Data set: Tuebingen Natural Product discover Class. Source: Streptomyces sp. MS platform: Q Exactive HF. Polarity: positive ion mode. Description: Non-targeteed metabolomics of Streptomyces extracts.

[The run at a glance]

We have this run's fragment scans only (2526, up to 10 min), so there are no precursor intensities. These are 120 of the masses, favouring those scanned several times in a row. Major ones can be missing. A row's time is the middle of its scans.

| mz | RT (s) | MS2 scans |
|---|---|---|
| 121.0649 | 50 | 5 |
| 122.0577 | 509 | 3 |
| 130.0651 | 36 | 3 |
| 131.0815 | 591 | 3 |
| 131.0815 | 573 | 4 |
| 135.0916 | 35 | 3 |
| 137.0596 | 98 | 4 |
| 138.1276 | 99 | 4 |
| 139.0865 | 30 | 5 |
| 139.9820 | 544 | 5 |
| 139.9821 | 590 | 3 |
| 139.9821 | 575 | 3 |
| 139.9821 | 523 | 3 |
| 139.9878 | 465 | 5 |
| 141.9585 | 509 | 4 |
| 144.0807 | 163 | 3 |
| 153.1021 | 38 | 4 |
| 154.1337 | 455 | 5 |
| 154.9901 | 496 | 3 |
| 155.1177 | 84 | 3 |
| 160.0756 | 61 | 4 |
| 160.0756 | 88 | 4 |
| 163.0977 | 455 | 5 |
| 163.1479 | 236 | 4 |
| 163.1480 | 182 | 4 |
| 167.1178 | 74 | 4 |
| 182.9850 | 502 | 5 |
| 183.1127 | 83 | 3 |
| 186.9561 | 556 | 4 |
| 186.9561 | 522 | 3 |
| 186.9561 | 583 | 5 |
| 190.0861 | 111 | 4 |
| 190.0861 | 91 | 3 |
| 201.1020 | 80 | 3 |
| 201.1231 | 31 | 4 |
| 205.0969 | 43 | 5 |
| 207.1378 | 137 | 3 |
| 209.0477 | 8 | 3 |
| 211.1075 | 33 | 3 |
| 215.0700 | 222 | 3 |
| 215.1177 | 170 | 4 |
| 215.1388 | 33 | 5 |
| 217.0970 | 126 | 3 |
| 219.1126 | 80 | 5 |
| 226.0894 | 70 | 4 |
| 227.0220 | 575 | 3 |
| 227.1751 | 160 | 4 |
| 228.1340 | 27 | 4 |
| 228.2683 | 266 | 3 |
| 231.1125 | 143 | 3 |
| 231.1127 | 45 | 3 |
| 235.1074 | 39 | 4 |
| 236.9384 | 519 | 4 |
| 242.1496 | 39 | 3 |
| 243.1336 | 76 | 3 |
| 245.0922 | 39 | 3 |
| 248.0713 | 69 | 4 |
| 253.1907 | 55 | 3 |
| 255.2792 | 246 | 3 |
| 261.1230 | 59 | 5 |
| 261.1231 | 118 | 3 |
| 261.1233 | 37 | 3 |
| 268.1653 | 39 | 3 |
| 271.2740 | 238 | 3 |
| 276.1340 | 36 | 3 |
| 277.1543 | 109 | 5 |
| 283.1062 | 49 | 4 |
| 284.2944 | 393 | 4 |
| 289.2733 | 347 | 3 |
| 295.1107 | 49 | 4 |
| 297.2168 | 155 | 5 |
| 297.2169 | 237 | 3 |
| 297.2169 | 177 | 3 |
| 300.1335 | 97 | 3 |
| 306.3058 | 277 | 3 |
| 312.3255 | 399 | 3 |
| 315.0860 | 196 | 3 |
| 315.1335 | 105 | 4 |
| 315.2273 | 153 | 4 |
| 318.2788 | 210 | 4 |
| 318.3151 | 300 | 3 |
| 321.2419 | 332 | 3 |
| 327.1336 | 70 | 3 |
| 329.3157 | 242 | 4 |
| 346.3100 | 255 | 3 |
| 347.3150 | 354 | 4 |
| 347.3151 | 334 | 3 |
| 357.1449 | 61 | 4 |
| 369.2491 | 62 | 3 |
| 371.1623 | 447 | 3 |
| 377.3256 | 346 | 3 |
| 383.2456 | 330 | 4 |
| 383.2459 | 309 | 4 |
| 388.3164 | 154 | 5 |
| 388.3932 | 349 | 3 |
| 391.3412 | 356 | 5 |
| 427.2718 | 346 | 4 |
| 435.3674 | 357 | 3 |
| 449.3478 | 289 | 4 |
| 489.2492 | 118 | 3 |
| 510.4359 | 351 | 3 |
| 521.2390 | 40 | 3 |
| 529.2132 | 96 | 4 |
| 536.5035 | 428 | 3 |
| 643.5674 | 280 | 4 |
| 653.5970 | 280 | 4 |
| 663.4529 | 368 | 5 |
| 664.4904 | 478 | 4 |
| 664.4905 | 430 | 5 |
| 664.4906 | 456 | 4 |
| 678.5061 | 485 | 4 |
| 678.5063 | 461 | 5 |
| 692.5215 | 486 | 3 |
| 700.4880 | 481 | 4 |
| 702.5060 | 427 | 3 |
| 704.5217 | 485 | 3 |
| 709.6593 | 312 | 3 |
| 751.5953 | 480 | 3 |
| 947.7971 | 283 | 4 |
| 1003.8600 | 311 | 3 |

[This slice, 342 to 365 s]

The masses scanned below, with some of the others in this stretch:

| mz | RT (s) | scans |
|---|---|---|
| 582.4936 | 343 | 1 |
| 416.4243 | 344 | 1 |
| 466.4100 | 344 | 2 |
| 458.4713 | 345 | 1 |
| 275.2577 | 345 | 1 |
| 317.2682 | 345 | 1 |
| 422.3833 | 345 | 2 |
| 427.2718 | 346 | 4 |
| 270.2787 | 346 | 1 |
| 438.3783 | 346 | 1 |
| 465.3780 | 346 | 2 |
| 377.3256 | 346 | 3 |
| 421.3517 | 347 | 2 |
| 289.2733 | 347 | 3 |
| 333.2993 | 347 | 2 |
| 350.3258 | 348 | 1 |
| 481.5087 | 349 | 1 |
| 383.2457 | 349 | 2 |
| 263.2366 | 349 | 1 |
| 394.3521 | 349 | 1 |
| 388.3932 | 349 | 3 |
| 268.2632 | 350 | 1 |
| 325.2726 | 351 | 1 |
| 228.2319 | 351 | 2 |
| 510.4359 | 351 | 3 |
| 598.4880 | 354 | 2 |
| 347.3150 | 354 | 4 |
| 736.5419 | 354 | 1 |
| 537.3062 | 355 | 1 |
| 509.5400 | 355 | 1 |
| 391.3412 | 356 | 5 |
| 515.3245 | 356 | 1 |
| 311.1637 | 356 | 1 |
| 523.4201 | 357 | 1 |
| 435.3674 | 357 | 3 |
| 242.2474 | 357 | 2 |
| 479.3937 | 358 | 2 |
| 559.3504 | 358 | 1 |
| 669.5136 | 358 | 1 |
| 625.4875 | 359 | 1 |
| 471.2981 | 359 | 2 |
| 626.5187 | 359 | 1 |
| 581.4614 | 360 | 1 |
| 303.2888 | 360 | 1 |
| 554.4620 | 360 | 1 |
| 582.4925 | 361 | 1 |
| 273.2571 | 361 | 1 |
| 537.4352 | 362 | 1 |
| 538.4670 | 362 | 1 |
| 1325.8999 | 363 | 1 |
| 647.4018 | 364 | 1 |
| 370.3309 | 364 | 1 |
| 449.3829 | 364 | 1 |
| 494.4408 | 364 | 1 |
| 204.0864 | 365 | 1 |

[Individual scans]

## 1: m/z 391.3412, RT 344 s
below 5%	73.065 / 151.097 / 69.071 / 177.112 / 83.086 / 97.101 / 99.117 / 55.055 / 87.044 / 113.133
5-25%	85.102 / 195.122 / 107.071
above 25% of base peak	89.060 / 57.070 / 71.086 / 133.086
Tentatively 2-[2-[2-(2-tetradecoxyethoxy)ethoxy]ethoxy]ethanol, CCCCCCCCCCCCCCOCCOCCOCCOCCO or a related isomer (C22H46O5, [M+H]+). Confidence 0.65. Class: Organooxygen compounds.
Peak formulas, by exact mass:
57.070 C4H9+
71.086 C5H11+
73.065 C4H9O+
85.102 C6H13+
107.071 C4H11O3+
195.122 C8H19O5+ (C14H28 lost)

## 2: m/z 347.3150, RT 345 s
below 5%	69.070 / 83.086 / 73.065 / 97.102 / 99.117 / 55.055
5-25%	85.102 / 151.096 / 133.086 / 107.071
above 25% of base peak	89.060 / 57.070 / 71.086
[M+H]+ of C20H42O4; probably 2-[2-(2-tetradecoxyethoxy)ethoxy]ethanol, CCCCCCCCCCCCCCOCCOCCOCCO or a near isomer. Confidence 0.71.
Peak formulas, by exact mass:
57.070 C4H9+
71.086 C5H11+
85.102 C6H13+
107.071 C4H11O3+
151.096 C6H15O4+ (C14H28 lost)

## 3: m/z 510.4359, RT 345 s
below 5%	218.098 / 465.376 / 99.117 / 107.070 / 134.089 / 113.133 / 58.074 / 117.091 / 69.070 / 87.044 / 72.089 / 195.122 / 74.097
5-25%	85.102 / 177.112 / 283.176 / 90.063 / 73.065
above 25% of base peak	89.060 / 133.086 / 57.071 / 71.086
Tentatively CCCCCCCCCCCCCCCOCCOCCOCCOCCOCCOCCO or a related isomer (C27H56O7, [M+NH4]+). Confidence 0.63. Class: Organooxygen compounds.
Peak formulas, by exact mass:
57.071 C4H9+
71.086 C5H11+
73.065 C4H9O+
85.102 C6H13+

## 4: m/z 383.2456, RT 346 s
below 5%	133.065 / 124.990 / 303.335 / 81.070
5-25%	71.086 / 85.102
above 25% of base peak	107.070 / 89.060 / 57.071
Tentatively 2-(2-tetradecoxyethoxy)ethyl hydrogen sulfate, CCCCCCCCCCCCCCOCCOCCOS(=O)(=O)O or a related isomer (C18H38O6S, [M+H]+). Confidence 0.66. Class: Organic sulfuric acids and derivatives.
Peak formulas, by exact mass:
57.071 C4H9+
71.086 C5H11+
85.102 C6H13+
89.060 C4H9O2+
107.070 C4H11O3+

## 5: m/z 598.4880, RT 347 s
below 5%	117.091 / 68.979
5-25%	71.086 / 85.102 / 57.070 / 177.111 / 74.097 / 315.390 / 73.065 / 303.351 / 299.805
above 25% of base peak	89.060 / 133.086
Tentatively CCCCCCCCCCCCCCCOCCOCCOCCOCCOCCOCCOCCOCCO or a related isomer (C31H64O9, [M+NH4]+). Confidence 0.51. Class: Organooxygen compounds.
Peak formulas, by exact mass:
57.070 C4H9+
71.086 C5H11+
73.065 C4H9O+
85.102 C6H13+
117.091 C6H13O2+

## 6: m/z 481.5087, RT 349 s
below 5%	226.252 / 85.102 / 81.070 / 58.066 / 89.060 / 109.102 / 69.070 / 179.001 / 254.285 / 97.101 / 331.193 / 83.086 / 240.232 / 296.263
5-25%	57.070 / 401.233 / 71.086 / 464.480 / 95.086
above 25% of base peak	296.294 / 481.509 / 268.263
Ion formula probably C31H65N2O+. Confidence 0.76.
Peak formulas, by exact mass:
57.070 C4H9+
71.086 C5H11+
85.102 C6H13+
95.086 C7H11+
226.252 C15H32N+
268.263 C17H34NO+
296.294 C19H38NO+ (C12H27N lost)
481.509 C31H65N2O+ (precursor)

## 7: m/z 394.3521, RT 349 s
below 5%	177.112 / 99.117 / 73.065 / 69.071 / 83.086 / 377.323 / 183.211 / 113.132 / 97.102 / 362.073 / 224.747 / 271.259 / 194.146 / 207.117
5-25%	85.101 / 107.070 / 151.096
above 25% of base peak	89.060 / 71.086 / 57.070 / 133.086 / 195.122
Likely formula C21H44O5 ([M+NH4]+, ion C21H48NO5+). Confidence 0.98. Class: Organooxygen compounds.
Peak formulas, by exact mass:
57.070 C4H9+
71.086 C5H11+
85.101 C6H13+
107.070 C4H11O3+
151.096 C6H15O4+
195.122 C8H19O5+ (C13H29N lost)

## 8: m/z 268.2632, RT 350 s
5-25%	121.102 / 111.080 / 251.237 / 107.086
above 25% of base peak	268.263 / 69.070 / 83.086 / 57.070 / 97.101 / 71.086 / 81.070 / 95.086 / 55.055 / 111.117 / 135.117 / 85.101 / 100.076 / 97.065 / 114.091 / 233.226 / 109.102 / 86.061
The ion is C17H34NO+. Confidence 1.00. Class: Fatty Acyls.
Peak formulas, by exact mass:
55.055 C4H7+
57.070 C4H9+
69.070 C5H9+ (C12H25NO lost)
71.086 C5H11+ (C12H23NO lost)
81.070 C6H9+ (C11H25NO lost)
83.086 C6H11+ (C11H23NO lost)
85.101 C6H13+ (C11H21NO lost)
86.061 C4H8NO+ (C13H26 lost)
95.086 C7H11+ (C10H23NO lost)
97.065 C6H9O+ (C11H25N lost)
97.101 C7H13+ (C10H21NO lost)
100.076 C5H10NO+ (C12H24 lost)
107.086 C8H11+
109.102 C8H13+ (C9H21NO lost)
111.080 C7H11O+ (C10H23N lost)
111.117 C8H15+ (C9H19NO lost)
114.091 C6H12NO+ (C11H22 lost)
121.102 C9H13+
135.117 C10H15+
233.226 C17H29+ (H2O + NH3 lost)
251.237 C17H31O+ (NH3 lost)
268.263 C17H34NO+ (precursor)

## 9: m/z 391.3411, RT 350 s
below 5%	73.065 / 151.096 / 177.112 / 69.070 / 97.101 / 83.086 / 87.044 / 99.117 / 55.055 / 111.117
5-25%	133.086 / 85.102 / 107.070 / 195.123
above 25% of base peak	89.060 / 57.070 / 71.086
Tentatively 2-[2-[2-(2-tetradecoxyethoxy)ethoxy]ethoxy]ethanol, CCCCCCCCCCCCCCOCCOCCOCCOCCO or a related isomer (C22H46O5, [M+H]+). Confidence 0.65.
Peak formulas, by exact mass:
57.070 C4H9+
71.086 C5H11+
73.065 C4H9O+
85.102 C6H13+
107.070 C4H11O3+
195.123 C8H19O5+ (C14H28 lost)

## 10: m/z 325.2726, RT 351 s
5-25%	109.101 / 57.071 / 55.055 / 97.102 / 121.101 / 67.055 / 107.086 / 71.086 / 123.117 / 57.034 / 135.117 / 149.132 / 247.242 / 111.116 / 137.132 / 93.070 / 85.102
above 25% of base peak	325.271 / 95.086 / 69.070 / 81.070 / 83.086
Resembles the [M+H-H2O]+ spectrum of MG 18:1 (m/z 339.2894); the precursor differs by -CH2. Ion formula C20H37O3+.
Peak formulas, by exact mass:
55.055 C4H7+
57.034 C3H5O+
57.071 C4H9+
67.055 C5H7+
69.070 C5H9+
71.086 C5H11+
81.070 C6H9+
83.086 C6H11+
85.102 C6H13+
93.070 C7H9+
95.086 C7H11+
97.102 C7H13+
107.086 C8H11+
109.101 C8H13+
111.116 C8H15+
121.101 C9H13+
123.117 C9H15+
135.117 C10H15+ (C10H22O3 lost)
137.132 C10H17+ (C10H20O3 lost)
149.132 C11H17+ (C9H20O3 lost)
247.242 C18H31+ (C2H6O3 lost)
325.271 C20H37O3+ (precursor)

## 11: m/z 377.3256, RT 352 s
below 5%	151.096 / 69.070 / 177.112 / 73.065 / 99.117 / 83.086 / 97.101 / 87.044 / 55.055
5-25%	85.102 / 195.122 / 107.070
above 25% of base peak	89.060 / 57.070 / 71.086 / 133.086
Appears at about the same time as scan 7, and the two masses fit one molecule, C21H44O5, as [M+NH4]+ there and [M+H]+ here. Tentatively 2-[2-[2-(2-tridecoxyethoxy)ethoxy]ethoxy]ethanol, CCCCCCCCCCCCCOCCOCCOCCOCCO or a related isomer (C21H44O5, [M+H]+). Confidence 0.58.
Peak formulas, by exact mass:
57.070 C4H9+
71.086 C5H11+
85.102 C6H13+
107.070 C4H11O3+
151.096 C6H15O4+
195.122 C8H19O5+ (C13H26 lost)

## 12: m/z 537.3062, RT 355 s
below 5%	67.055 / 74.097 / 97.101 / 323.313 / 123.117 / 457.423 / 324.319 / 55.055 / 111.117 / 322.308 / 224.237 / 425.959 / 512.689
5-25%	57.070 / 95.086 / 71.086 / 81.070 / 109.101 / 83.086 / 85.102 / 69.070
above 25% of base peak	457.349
Ion formula probably C24H50NaO9S+. This ion alone may not settle the call. Confidence 0.79.
Peak formulas, by exact mass:
57.070 C4H9+
69.070 C5H9+
71.086 C5H11+
81.070 C6H9+
83.086 C6H11+
85.102 C6H13+
95.086 C7H11+
109.101 C8H13+
457.349 C24H50NaO6+ (SO3 lost)

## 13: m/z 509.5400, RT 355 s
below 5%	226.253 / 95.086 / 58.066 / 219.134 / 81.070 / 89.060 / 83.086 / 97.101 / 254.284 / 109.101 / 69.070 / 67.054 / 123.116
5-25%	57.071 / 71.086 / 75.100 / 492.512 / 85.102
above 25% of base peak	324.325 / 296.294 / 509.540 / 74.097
Likely formula C33H68N2O ([M+H]+, ion C33H69N2O+). Confidence 0.75.
Peak formulas, by exact mass:
57.071 C4H9+
71.086 C5H11+
74.097 C4H12N+
85.102 C6H13+
95.086 C7H11+
226.253 C15H32N+
296.294 C19H38NO+
324.325 C21H42NO+ (C12H27N lost)
509.540 C33H69N2O+ (precursor)

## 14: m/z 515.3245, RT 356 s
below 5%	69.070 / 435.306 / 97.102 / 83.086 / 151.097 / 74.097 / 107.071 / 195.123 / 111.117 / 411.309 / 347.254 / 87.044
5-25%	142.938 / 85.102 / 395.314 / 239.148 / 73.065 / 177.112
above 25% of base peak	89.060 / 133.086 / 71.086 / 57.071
Ion formula probably C24H51O9S+. Confidence 0.81.
Possible structures for C24H50O9S [M+H]+ (probability):
CCCCCCCCCCCCCCOCCOCCOCCOCCOCCOS(=O)(=O)O: 0.29
none of these: 0.71
Peak formulas, by exact mass:
57.071 C4H9+
69.070 C5H9+
71.086 C5H11+
73.065 C4H9O+
85.102 C6H13+
89.060 C4H9O2+
133.086 C6H13O3+
177.112 C8H17O4+
239.148 C10H23O6+

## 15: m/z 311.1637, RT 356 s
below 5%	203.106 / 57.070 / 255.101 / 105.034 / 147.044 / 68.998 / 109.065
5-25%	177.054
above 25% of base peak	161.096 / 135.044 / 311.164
Avobenzone, C20H22O3, [M+H]+, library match (level 2). SMILES COc1ccc(C(=O)CC(=O)c2ccc(C(C)(C)C)cc2)cc1. (Phenylpropanoids and polyketides / Linear 1,3-diarylpropanoids).
Peak formulas, by exact mass:
105.034 C7H5O+ benzoyl
135.044 C8H7O2+ methylenedioxybenzyl or methoxybenzoyl
147.044 C9H7O2+ (C11H16O lost)
161.096 C11H13O+ (*C(=O)c1ccc(C(C)(C)C)cc1)
177.054 C10H9O3+ (*C(=O)CC(=O)c1ccc(OC)cc1)
203.106 C13H15O2+ (*C(=O)CC(=O)c1ccc(C(C)(C)C)cc1)
255.101 C16H15O3+ (*c1ccc(C(=O)CC(=O)c2ccc(OC)cc2)cc1)
311.164 C20H23O3+ (precursor)

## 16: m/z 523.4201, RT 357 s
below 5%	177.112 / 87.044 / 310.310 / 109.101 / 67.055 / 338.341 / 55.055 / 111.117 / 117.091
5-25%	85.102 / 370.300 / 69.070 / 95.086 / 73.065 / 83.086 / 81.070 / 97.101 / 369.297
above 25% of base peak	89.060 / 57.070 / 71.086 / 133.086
Likely formula C28H58O8 ([M+H]+, ion C28H59O8+). Confidence 0.97. Class: Organooxygen compounds.
Possible structures for C28H58O8 [M+H]+ (probability):
CCCCCCCCCCCCCCOCCOCCOCCOCCOCCOCCOCCO: 0.48
CCCCCCCCCCCC(C)COCCOCCOCCOCCOCCOCCOCCO (in silico): 0.03
none of these: 0.49
Peak formulas, by exact mass:
57.070 C4H9+
69.070 C5H9+
71.086 C5H11+
73.065 C4H9O+
81.070 C6H9+
83.086 C6H11+
85.102 C6H13+
87.044 C4H7O2+
95.086 C7H11+
97.101 C7H13+
109.101 C8H13+

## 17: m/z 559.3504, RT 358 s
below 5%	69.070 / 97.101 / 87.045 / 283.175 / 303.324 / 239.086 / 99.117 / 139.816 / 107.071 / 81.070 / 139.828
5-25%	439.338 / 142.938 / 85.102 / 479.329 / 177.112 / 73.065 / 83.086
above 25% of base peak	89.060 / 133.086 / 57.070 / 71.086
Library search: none. No formula scored well. By mass alone: 133.086 C6H13O3+, 89.060 C4H9O2+, 85.102 C6H13+, 83.086 C6H11+, 73.065 C4H9O+, 71.086 C5H11+. Possible markers: 133.086 (polyethylene glycol unit), 89.060 (polyethylene glycol unit).

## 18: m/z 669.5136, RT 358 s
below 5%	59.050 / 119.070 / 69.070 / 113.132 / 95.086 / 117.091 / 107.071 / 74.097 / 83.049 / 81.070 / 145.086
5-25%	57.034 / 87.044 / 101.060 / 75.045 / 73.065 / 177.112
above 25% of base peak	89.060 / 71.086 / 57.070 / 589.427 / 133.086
Likely formula C35H72O11 ([M+H]+, ion C35H73O11+). Confidence 0.96. Class: Glycerolipids.
Possible structures for C35H72O11 [M+H]+ (probability):
CCCCCCCCCCCCCCCOCCOCCOCCOCCOCCOCCOCCOCCOCCOCCO: 0.11
none of these: 0.89
Peak formulas, by exact mass:
57.034 C3H5O+
57.070 C4H9+
59.050 C3H7O+
69.070 C5H9+
71.086 C5H11+
73.065 C4H9O+
75.045 C3H7O2+
87.044 C4H7O2+
89.060 C4H9O2+
101.060 C5H9O2+
119.070 C5H11O3+
133.086 C6H13O3+
177.112 C8H17O4+

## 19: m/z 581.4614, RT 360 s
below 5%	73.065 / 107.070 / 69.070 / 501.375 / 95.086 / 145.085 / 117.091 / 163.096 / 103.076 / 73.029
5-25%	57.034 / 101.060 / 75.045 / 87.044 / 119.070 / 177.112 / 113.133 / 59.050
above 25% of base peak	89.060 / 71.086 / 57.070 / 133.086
Likely formula C31H64O9 ([M+H]+, ion C31H65O9+). Confidence 0.95. Class: Organooxygen compounds.
Possible structures for C31H64O9 [M+H]+ (probability):
CCCCCCCCCCCCCCCOCCOCCOCCOCCOCCOCCOCCOCCO: 0.46
none of these: 0.54
Peak formulas, by exact mass:
57.034 C3H5O+
57.070 C4H9+
59.050 C3H7O+
71.086 C5H11+
73.065 C4H9O+
75.045 C3H7O2+
87.044 C4H7O2+
101.060 C5H9O2+
113.133 C8H17+
119.070 C5H11O3+

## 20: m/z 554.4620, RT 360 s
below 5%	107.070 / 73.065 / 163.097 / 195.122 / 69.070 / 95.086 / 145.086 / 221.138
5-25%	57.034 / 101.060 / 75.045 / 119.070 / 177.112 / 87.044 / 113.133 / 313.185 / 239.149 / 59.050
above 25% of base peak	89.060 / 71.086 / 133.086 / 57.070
Tentatively CCCCCCCCCCCCCCCOCCOCCOCCOCCOCCOCCOCCO or a related isomer (C29H60O8, [M+NH4]+). Confidence 0.51.
Peak formulas, by exact mass:
57.034 C3H5O+
57.070 C4H9+
59.050 C3H7O+
71.086 C5H11+
75.045 C3H7O2+
87.044 C4H7O2+
101.060 C5H9O2+
113.133 C8H17+
119.070 C5H11O3+
239.149 C10H23O6+
313.185 C13H29O8+

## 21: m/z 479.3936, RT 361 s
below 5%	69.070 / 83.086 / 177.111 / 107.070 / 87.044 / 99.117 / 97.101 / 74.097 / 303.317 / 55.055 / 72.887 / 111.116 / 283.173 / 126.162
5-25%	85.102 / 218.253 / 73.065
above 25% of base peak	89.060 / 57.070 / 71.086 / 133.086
Tentatively 3,6,9,12,15,18-Hexaoxadotriacontan-1-ol, CCCCCCCCCCCCCCOCCOCCOCCOCCOCCOCCO or a related isomer (C26H54O7, [M+H]+). Confidence 0.67.
Peak formulas, by exact mass:
57.070 C4H9+
69.070 C5H9+
71.086 C5H11+
73.065 C4H9O+
83.086 C6H11+
85.102 C6H13+

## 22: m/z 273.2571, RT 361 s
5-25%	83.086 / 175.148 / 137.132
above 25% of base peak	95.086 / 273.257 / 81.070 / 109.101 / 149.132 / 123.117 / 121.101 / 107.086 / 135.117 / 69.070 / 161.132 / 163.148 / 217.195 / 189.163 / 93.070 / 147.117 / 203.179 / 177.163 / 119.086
The ion is C20H33+. Confidence 1.00.
Peak formulas, by exact mass:
69.070 C5H9+
81.070 C6H9+ (C14H24 lost)
83.086 C6H11+ (C14H22 lost)
93.070 C7H9+ (C13H24 lost)
95.086 C7H11+ (C13H22 lost)
107.086 C8H11+ (C12H22 lost)
109.101 C8H13+ (C12H20 lost)
119.086 C9H11+ (C11H22 lost)
121.101 C9H13+ (C11H20 lost)
123.117 C9H15+ (C11H18 lost)
135.117 C10H15+ (C10H18 lost)
137.132 C10H17+ (C10H16 lost)
147.117 C11H15+ (C9H18 lost)
149.132 C11H17+ (C9H16 lost)
161.132 C12H17+ (C8H16 lost)
163.148 C12H19+ (C8H14 lost)
175.148 C13H19+ (C7H14 lost)
177.163 C13H21+ (C7H12 lost)
189.163 C14H21+ (C6H12 lost)
203.179 C15H23+ (C5H10 lost)
217.195 C16H25+ (C4H8 lost)
273.257 C20H33+ (precursor)

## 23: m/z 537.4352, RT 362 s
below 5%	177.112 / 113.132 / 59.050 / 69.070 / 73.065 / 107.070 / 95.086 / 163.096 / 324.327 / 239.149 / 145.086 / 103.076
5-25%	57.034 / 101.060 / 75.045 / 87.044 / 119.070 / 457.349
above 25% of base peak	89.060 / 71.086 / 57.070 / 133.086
Appears at about the same time as scan 20, and the two masses fit one molecule, C29H60O8, as [M+NH4]+ there and [M+H]+ here. The ion is then C29H61O8+.
Possible structures for C29H60O8 [M+H]+ (probability):
CCCCCCCCCCCCCCCOCCOCCOCCOCCOCCOCCOCCO: 0.47
CC(C)CCCC(C)CCCC(C)CCOCCOCCOCCOCCOCCOCCOCCO: 0.04
none of these: 0.49
Peak formulas, by exact mass:
57.034 C3H5O+
57.070 C4H9+
59.050 C3H7O+
71.086 C5H11+
75.045 C3H7O2+
87.044 C4H7O2+
101.060 C5H9O2+
113.132 C8H17+
119.070 C5H11O3+

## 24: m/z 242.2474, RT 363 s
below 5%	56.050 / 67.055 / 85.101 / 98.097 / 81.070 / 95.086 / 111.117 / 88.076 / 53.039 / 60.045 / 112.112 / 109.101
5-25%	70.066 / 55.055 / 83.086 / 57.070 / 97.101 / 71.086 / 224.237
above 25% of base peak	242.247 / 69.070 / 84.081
Likely formula C15H31NO ([M+H]+, ion C15H32NO+). Confidence 0.93.
Peak formulas, by exact mass:
55.055 C4H7+ (C11H25NO lost)
56.050 C3H6N+ (C12H26O lost)
57.070 C4H9+ (C11H23NO lost)
67.055 C5H7+
69.070 C5H9+ (C10H23NO lost)
70.066 C4H8N+ (C11H24O lost)
71.086 C5H11+ (C10H21NO lost)
81.070 C6H9+
83.086 C6H11+ (C9H21NO lost)
84.081 C5H10N+ (C10H22O lost)
85.101 C6H13+ (C9H19NO lost)
95.086 C7H11+
97.101 C7H13+ (C8H19NO lost)
98.097 C6H12N+ (C9H20O lost)
111.117 C8H15+ (C7H17NO lost)
224.237 C15H30N+ (H2O lost)
242.247 C15H32NO+ (precursor)

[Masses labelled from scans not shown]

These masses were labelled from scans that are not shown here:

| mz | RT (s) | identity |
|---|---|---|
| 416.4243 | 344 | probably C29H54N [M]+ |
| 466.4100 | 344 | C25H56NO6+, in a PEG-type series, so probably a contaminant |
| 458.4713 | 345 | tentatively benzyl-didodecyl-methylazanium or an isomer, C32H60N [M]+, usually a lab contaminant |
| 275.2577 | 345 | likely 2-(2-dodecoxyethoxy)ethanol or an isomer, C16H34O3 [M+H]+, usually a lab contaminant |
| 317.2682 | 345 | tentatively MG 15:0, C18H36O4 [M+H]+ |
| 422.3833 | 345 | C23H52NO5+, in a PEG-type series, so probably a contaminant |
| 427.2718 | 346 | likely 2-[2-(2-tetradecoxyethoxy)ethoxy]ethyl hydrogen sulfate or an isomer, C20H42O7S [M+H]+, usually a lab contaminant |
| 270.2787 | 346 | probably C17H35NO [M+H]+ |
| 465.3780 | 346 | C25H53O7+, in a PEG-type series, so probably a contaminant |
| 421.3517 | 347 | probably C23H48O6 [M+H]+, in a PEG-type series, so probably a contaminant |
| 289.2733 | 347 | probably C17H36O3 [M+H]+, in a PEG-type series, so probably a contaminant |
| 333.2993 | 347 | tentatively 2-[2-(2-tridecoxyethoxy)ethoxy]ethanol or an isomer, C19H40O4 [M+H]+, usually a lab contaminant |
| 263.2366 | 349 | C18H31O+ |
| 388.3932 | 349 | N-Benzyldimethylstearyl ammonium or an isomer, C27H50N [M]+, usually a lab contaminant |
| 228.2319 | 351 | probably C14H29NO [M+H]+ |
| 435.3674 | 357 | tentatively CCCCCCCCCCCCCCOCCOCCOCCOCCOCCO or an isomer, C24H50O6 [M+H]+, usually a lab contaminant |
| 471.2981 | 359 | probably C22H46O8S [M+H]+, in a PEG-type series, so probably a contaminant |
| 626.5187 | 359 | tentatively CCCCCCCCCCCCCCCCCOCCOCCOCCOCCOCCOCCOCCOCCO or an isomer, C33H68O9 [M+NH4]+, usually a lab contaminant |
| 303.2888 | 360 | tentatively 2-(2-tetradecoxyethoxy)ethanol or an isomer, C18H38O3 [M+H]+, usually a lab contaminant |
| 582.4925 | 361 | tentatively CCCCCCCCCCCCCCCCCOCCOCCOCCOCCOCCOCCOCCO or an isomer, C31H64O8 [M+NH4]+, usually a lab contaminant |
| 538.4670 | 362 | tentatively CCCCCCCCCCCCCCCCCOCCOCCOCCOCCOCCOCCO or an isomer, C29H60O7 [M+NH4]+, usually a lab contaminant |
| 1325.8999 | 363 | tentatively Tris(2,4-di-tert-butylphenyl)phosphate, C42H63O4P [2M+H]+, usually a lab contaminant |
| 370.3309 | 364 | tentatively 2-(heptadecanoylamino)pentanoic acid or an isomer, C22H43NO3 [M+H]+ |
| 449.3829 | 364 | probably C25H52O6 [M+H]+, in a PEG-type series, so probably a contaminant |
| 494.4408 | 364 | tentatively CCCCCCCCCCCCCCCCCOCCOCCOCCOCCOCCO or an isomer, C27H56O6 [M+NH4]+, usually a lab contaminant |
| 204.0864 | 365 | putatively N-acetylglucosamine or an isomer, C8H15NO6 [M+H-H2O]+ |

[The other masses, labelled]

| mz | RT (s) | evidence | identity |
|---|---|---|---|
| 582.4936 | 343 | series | likely a PEG-type polymer or detergent, one of a series 44.026 Da apart in neutral mass |
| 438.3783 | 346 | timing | probably [M+NH4]+ of the molecule that gives 421.3517 (C23H48O6), in a PEG-type series, so probably a contaminant |
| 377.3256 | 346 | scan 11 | tentatively 2-[2-[2-(2-tridecoxyethoxy)ethoxy]ethoxy]ethanol or an isomer, C21H44O5 [M+H]+, usually a lab contaminant |
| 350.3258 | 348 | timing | probably [M+NH4]+ of the molecule that gives 333.2993 (tentatively 2-[2-(2-tridecoxyethoxy)ethoxy]ethanol or an isomer), usually a lab contaminant |
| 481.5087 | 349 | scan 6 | tentatively C31H65N2O+ |
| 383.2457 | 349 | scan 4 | tentatively 2-(2-tetradecoxyethoxy)ethyl hydrogen sulfate or an isomer, C18H38O6S [M+H]+, usually a lab contaminant |
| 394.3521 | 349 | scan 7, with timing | probably [M+NH4]+ of the molecule that gives 377.3256 (C21H44O5), usually a lab contaminant |
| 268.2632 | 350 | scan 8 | C17H34NO+ |
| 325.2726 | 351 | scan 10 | C20H37O3+ |
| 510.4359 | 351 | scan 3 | tentatively CCCCCCCCCCCCCCCOCCOCCOCCOCCOCCOCCO or an isomer, C27H56O7 [M+NH4]+, usually a lab contaminant |
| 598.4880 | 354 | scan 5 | tentatively CCCCCCCCCCCCCCCOCCOCCOCCOCCOCCOCCOCCOCCO or an isomer, C31H64O9 [M+NH4]+, usually a lab contaminant |
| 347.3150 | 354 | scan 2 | likely 2-[2-(2-tetradecoxyethoxy)ethoxy]ethanol or an isomer, C20H42O4 [M+H]+, usually a lab contaminant |
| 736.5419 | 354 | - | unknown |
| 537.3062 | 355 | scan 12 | tentatively C24H50NaO9S+ |
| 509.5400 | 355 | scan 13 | probably C33H68N2O [M+H]+ |
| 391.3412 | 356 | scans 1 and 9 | tentatively 2-[2-[2-(2-tetradecoxyethoxy)ethoxy]ethoxy]ethanol or an isomer, C22H46O5 [M+H]+, usually a lab contaminant |
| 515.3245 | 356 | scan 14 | tentatively C24H51O9S+, in a PEG-type series, so probably a contaminant |
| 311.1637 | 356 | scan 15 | putatively Avobenzone, C20H22O3 [M+H]+ |
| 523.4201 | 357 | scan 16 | probably C28H58O8 [M+H]+, in a PEG-type series, so probably a contaminant |
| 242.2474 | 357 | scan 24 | probably C15H31NO [M+H]+ |
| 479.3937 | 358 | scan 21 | tentatively 3,6,9,12,15,18-Hexaoxadotriacontan-1-ol or an isomer, C26H54O7 [M+H]+, usually a lab contaminant |
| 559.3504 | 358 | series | likely a PEG-type polymer or detergent, one of a series 44.026 Da apart in neutral mass |
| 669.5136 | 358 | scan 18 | probably C35H72O11 [M+H]+, in a PEG-type series, so probably a contaminant |
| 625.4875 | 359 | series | likely a PEG-type polymer or detergent, one of a series 44.026 Da apart in neutral mass |
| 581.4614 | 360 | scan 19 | probably C31H64O9 [M+H]+, in a PEG-type series, so probably a contaminant |
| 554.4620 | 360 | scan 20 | tentatively CCCCCCCCCCCCCCCOCCOCCOCCOCCOCCOCCOCCO or an isomer, C29H60O8 [M+NH4]+, usually a lab contaminant |
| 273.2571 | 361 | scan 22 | C20H33+ |
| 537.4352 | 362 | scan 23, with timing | probably [M+H]+ of the molecule that gives 554.4620 (tentatively CCCCCCCCCCCCCCCOCCOCCOCCOCCOCCOCCOCCO or an isomer), usually a lab contaminant |
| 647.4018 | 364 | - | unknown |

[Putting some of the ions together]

- At 346 s, 2 masses probably come from one molecule, tentatively 2-[2-[2-(2-tridecoxyethoxy)ethoxy]ethoxy]ethanol or an isomer (C21H44O5), usually a lab contaminant: 377.3256 [M+H]+ and 394.3521 [M+NH4]+.
- At 347 s, 2 masses probably come from one molecule, C23H48O6, in a PEG-type series, so probably a contaminant: 421.3517 [M+H]+ and 438.3783 [M+NH4]+.
- At 347 s, 2 masses probably come from one molecule, tentatively 2-[2-(2-tridecoxyethoxy)ethoxy]ethanol or an isomer (C19H40O4), usually a lab contaminant: 333.2993 [M+H]+ and 350.3258 [M+NH4]+.
- At 360 s, 2 masses probably come from one molecule, tentatively CCCCCCCCCCCCCCCOCCOCCOCCOCCOCCOCCOCCO or an isomer (C29H60O8), usually a lab contaminant: 554.4620 [M+NH4]+ and 537.4352 [M+H]+.